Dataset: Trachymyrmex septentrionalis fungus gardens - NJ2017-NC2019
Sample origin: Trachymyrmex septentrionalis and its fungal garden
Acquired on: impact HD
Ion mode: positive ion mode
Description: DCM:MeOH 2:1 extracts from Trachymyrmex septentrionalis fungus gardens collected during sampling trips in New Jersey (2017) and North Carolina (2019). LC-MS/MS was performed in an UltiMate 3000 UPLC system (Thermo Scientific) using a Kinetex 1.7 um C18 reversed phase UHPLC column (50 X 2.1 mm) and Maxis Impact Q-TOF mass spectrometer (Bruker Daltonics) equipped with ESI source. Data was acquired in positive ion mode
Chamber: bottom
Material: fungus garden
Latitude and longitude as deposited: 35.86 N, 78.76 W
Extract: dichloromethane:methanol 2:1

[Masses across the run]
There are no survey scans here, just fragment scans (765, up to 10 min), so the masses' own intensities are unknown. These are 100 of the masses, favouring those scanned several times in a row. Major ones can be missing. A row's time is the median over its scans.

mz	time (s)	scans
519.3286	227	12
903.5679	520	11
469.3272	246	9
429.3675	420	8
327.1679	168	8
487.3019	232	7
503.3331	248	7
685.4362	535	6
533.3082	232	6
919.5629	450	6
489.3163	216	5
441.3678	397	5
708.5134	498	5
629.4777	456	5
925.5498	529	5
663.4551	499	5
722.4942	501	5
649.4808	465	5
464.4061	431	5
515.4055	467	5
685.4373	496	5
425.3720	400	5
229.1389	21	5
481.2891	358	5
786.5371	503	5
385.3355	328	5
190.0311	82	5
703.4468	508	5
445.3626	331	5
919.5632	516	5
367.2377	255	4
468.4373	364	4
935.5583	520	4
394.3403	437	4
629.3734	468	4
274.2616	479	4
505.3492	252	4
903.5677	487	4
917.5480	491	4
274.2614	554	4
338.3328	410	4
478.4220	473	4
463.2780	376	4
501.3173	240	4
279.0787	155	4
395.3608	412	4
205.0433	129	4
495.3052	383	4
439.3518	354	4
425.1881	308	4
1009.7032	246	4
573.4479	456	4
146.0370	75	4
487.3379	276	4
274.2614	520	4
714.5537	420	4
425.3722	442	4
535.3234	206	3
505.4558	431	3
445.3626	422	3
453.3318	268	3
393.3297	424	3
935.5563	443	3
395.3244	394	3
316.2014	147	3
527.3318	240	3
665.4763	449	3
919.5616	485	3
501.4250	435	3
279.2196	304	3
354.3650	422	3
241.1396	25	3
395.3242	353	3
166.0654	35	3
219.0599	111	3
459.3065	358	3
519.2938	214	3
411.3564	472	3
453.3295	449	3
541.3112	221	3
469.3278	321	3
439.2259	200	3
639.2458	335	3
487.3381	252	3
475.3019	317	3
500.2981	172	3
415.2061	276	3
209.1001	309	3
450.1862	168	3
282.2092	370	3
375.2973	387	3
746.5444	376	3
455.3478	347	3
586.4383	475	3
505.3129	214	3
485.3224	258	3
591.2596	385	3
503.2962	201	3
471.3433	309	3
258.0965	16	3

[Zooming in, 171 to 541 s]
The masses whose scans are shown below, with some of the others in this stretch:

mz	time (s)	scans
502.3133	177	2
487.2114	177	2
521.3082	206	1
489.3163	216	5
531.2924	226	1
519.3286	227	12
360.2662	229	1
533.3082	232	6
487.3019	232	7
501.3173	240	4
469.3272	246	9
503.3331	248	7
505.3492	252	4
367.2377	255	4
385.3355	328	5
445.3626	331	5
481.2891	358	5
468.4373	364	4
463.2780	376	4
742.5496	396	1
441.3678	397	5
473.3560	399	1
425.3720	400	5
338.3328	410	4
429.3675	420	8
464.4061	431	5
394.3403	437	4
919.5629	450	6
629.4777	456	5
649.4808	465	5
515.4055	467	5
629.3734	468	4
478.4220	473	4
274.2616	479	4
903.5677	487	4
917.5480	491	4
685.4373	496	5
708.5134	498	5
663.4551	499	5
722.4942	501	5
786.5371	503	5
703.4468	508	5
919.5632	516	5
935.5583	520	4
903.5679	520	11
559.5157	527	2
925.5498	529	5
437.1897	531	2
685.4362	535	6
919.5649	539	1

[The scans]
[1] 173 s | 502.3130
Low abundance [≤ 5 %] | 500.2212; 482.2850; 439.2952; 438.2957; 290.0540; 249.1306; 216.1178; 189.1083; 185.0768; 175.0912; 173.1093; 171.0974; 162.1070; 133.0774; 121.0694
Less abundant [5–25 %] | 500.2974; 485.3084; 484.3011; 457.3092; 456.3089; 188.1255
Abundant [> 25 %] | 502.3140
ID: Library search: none. Formula: undetermined. Precursor loses H2O to 484.3011, CH2O2 + H2O to 438.2957.

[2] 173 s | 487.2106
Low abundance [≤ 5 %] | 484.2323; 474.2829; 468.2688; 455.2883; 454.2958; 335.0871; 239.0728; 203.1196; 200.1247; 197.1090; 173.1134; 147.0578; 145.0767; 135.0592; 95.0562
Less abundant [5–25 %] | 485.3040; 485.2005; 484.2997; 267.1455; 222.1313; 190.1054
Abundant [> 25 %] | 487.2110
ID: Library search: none. Formula: undetermined.

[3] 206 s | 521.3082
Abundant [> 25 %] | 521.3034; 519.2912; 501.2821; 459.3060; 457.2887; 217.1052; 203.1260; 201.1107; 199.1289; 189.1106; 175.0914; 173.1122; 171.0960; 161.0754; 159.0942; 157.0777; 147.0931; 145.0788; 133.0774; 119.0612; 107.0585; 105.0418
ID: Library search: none. Formula: undetermined.

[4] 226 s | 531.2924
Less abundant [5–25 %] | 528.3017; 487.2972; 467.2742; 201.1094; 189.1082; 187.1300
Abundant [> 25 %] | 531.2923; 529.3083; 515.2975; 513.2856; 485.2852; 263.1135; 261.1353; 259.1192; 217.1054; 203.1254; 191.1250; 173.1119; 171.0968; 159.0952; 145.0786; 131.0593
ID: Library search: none. Formula: undetermined. Precursor loses CH2O2 to 485.2852, CH2O2 + H2O to 467.2742.

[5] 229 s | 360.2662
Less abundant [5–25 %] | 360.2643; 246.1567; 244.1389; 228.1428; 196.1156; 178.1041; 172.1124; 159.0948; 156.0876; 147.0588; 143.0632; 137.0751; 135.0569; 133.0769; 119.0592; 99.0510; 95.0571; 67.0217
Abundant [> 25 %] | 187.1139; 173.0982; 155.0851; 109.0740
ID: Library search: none. Formula: undetermined. By mass alone: 172.1124 C12H14N+, 155.0851 C12H11+.

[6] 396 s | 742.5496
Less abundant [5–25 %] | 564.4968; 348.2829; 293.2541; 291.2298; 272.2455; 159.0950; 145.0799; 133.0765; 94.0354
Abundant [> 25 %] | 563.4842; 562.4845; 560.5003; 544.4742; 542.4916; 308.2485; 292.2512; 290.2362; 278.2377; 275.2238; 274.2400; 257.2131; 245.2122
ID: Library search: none. Formula: undetermined. Precursor loses C6H12O6 to 562.4845. By mass alone: 133.0765 C8H9N2+.

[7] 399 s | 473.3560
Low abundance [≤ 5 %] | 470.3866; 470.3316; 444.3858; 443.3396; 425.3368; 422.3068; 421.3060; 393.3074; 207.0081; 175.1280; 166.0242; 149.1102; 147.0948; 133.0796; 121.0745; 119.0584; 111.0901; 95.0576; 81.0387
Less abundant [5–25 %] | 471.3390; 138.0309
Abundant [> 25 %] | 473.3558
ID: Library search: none. Formula: undetermined. By mass alone: 166.0242 C6H4N3O3+.

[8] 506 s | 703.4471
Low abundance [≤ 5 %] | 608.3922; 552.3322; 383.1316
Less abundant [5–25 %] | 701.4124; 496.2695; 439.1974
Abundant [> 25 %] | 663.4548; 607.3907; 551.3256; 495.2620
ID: Best ion formula, uncertain: C42H65NaO5P+.
Peak assignments: 663.4548 = C42H64O4P+ (loss of HNaO); 607.3907 = C38H56O4P+ (loss of C4H9NaO); 551.3256 = C32H49NaO4P+; 495.2620 = C28H41NaO4P+

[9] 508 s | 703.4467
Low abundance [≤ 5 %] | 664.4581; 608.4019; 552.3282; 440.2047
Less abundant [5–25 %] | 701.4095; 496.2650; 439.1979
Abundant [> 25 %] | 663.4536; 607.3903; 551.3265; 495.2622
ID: Best ion formula, uncertain: C42H65NaO5P+.
Peak assignments: 663.4536 = C42H64O4P+ (loss of HNaO); 551.3265 = C32H49NaO4P+; 495.2622 = C28H41NaO4P+

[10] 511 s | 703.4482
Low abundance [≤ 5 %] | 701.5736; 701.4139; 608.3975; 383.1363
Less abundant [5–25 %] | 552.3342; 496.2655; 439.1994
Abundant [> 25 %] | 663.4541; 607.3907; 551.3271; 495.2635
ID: Best ion formula, uncertain: C42H65NaO5P+.
Peak assignments: 663.4541 = C42H64O4P+ (loss of HNaO); 607.3907 = C38H56O4P+ (loss of C4H9NaO); 495.2635 = C28H41NaO4P+

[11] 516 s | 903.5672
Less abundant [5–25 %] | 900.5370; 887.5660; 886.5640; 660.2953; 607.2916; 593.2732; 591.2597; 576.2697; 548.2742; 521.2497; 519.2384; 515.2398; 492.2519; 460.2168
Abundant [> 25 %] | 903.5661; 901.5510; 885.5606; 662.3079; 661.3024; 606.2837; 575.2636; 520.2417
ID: Best ion formula, uncertain: C55H75N4O7+. This spectrum alone may not be enough to confirm it.
Peak assignments: 903.5661 = C55H75N4O7+ (precursor); 661.3024 = C39H41N4O6+; 660.2953 = C41H42NO7+; 607.2916 = C36H39N4O5+; 591.2597 = C35H35N4O5+; 575.2636 = C35H35N4O4+; 548.2742 = C31H38N3O6+

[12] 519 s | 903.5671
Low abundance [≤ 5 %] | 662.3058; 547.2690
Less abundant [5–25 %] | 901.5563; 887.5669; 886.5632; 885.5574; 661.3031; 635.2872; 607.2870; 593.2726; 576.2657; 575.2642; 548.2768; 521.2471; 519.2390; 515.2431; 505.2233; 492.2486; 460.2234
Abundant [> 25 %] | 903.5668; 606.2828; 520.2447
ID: Best ion formula, uncertain: C55H75N4O7+. This scan alone may not settle the call.
Peak assignments: 903.5668 = C55H75N4O7+ (precursor); 661.3031 = C39H41N4O6+; 635.2872 = C37H39N4O6+; 606.2828 = C36H38N4O5+•; 575.2642 = C35H35N4O4+; 520.2447 = C29H34N3O6+; 492.2486 = C28H34N3O5+; 460.2234 = C27H30N3O4+

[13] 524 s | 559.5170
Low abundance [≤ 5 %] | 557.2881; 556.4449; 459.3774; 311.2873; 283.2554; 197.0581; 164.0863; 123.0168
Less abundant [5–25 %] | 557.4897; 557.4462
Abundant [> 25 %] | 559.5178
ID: Likely inorganic or metal-containing ion. This scan alone may not settle the call.

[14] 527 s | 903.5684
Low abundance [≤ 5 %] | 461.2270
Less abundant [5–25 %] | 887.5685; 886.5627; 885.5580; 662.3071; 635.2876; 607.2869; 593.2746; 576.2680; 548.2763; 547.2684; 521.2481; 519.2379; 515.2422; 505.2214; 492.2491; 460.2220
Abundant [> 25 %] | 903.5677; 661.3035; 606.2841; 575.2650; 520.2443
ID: Best ion formula, uncertain: C55H75N4O7+. This spectrum alone may not be enough to confirm it.
Peak assignments: 903.5677 = C55H75N4O7+ (precursor); 886.5627 = C55H74N4O6+•; 606.2841 = C38H40NO6+; 593.2746 = C35H37N4O5+; 575.2650 = C35H35N4O4+; 548.2763 = C31H38N3O6+; 547.2684 = C33H39O7+; 520.2443 = C29H34N3O6+; 515.2422 = C32H35O6+; 505.2214 = C30H33O7+; 492.2491 = C28H34N3O5+; 460.2220 = C27H30N3O4+

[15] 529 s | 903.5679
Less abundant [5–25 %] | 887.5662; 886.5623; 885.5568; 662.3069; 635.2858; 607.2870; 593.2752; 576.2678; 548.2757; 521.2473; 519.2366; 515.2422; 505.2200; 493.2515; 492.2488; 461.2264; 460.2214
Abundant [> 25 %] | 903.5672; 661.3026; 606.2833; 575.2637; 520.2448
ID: Best ion formula, uncertain: C55H75N4O7+. This scan alone may not settle the call.
Peak assignments: 903.5672 = C55H75N4O7+ (precursor); 886.5623 = C55H74N4O6+•; 661.3026 = C39H41N4O6+; 635.2858 = C37H39N4O6+; 593.2752 = C35H37N4O5+; 575.2637 = C35H35N4O4+; 548.2757 = C31H38N3O6+; 520.2448 = C29H34N3O6+; 515.2422 = C32H35O6+; 505.2200 = C28H31N3O6+•; 492.2488 = C28H34N3O5+; 460.2214 = C24H32N2O7+•

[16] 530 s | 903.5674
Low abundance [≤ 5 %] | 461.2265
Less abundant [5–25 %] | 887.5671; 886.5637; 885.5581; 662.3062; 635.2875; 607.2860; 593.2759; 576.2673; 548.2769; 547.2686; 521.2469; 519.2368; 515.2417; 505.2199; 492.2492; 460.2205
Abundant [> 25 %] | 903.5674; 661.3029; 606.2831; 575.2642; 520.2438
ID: Likely formula C55H74N4O7 ([M+H]+, ion C55H75N4O7+). Likely class: Tetrapyrroles and derivatives. This scan alone may not settle the call.
Peak assignments: 903.5674 = C55H75N4O7+ (precursor); 661.3029 = C39H41N4O6+; 635.2875 = C37H39N4O6+; 606.2831 = C36H38N4O5+•; 593.2759 = C35H37N4O5+; 575.2642 = C35H35N4O4+; 547.2686 = C33H39O7+; 520.2438 = C29H34N3O6+; 519.2368 = C31H35O7+; 505.2199 = C28H31N3O6+•; 492.2492 = C28H34N3O5+; 460.2205 = C24H32N2O7+•

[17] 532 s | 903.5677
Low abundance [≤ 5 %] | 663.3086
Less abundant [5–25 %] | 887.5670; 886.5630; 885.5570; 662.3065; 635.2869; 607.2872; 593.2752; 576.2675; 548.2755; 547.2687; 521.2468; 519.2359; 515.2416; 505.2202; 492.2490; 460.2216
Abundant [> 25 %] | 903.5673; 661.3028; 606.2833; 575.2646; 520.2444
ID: Likely formula C55H74N4O7 ([M+H]+, ion C55H75N4O7+). This scan alone may not settle the call.
Peak assignments: 903.5673 = C55H75N4O7+ (precursor); 886.5630 = C55H74N4O6+•; 661.3028 = C39H41N4O6+; 635.2869 = C37H39N4O6+; 593.2752 = C35H37N4O5+; 575.2646 = C35H35N4O4+; 548.2755 = C31H38N3O6+; 520.2444 = C29H34N3O6+; 519.2359 = C29H33N3O6+•; 505.2202 = C28H31N3O6+•; 492.2490 = C28H34N3O5+; 460.2216 = C24H32N2O7+•

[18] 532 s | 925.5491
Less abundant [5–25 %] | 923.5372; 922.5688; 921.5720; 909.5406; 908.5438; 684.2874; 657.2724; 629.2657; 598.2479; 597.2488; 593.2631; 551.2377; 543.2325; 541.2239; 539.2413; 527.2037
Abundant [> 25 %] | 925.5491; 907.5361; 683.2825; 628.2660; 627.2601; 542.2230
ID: Best ion formula, uncertain: C55H74N4NaO7+. This ion alone may not settle the call.
Peak assignments: 925.5491 = C55H74N4NaO7+ (precursor); 908.5438 = C55H73N4NaO6+•; 907.5361 = C55H72N4NaO6+ (loss of H2O); 683.2825 = C39H40N4NaO6+; 629.2657 = C39H37N2O6+; 628.2660 = C38H39NNaO6+; 627.2601 = C38H38NNaO6+•; 551.2377 = C31H34N3NaO5+•; 543.2325 = C29H34N3NaO6+•; 541.2239 = C34H29N4O3+

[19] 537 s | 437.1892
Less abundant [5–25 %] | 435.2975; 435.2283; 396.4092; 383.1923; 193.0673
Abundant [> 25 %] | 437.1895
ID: Best ion formula, uncertain: C25H29N2O3S+. This scan alone may not settle the call.

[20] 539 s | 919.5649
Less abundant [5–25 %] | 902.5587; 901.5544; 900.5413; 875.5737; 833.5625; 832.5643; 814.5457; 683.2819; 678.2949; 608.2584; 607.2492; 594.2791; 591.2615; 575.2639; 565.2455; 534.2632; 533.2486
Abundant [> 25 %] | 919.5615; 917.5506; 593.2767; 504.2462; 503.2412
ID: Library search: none. Formula: undetermined. Precursor loses H2O to 901.5544, C3H2O3 to 833.5625.

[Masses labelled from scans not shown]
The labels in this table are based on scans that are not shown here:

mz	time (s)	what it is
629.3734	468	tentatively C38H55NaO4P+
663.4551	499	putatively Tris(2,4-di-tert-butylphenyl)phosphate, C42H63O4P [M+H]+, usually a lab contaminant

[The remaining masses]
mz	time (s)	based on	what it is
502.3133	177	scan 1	unassigned
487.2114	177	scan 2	unassigned
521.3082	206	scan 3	unassigned
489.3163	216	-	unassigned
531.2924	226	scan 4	unassigned
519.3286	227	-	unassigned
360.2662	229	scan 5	unassigned
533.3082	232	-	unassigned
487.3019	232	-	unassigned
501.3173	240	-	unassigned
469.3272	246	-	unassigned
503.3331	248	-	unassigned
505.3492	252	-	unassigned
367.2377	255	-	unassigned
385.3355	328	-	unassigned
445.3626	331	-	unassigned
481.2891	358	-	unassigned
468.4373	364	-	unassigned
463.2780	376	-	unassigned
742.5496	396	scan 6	unassigned
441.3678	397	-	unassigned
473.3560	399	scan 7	unassigned
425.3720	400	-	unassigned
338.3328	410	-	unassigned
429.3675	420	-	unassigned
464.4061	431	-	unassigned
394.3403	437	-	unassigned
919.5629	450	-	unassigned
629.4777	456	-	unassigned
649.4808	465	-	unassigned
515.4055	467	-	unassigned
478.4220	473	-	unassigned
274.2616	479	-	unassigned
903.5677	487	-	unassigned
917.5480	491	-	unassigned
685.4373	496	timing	probably [M+Na]+ of the molecule that gives 663.4551 (putatively Tris(2,4-di-tert-butylphenyl)phosphate), usually a lab contaminant
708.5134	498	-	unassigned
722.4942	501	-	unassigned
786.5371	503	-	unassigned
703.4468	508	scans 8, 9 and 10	tentatively C42H65NaO5P+
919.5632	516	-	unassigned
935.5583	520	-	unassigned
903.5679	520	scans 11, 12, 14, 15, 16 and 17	probably C55H74N4O7 [M+H]+
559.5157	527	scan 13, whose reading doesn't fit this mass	unassigned
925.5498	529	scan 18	tentatively C55H74N4NaO7+
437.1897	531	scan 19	tentatively C25H29N2O3S+
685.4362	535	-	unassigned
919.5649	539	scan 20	unassigned

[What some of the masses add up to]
- At 499 s, 2 masses probably come from one molecule, putatively Tris(2,4-di-tert-butylphenyl)phosphate (C42H63O4P), usually a lab contaminant: 663.4551 [M+H]+ and 685.4373 [M+Na]+.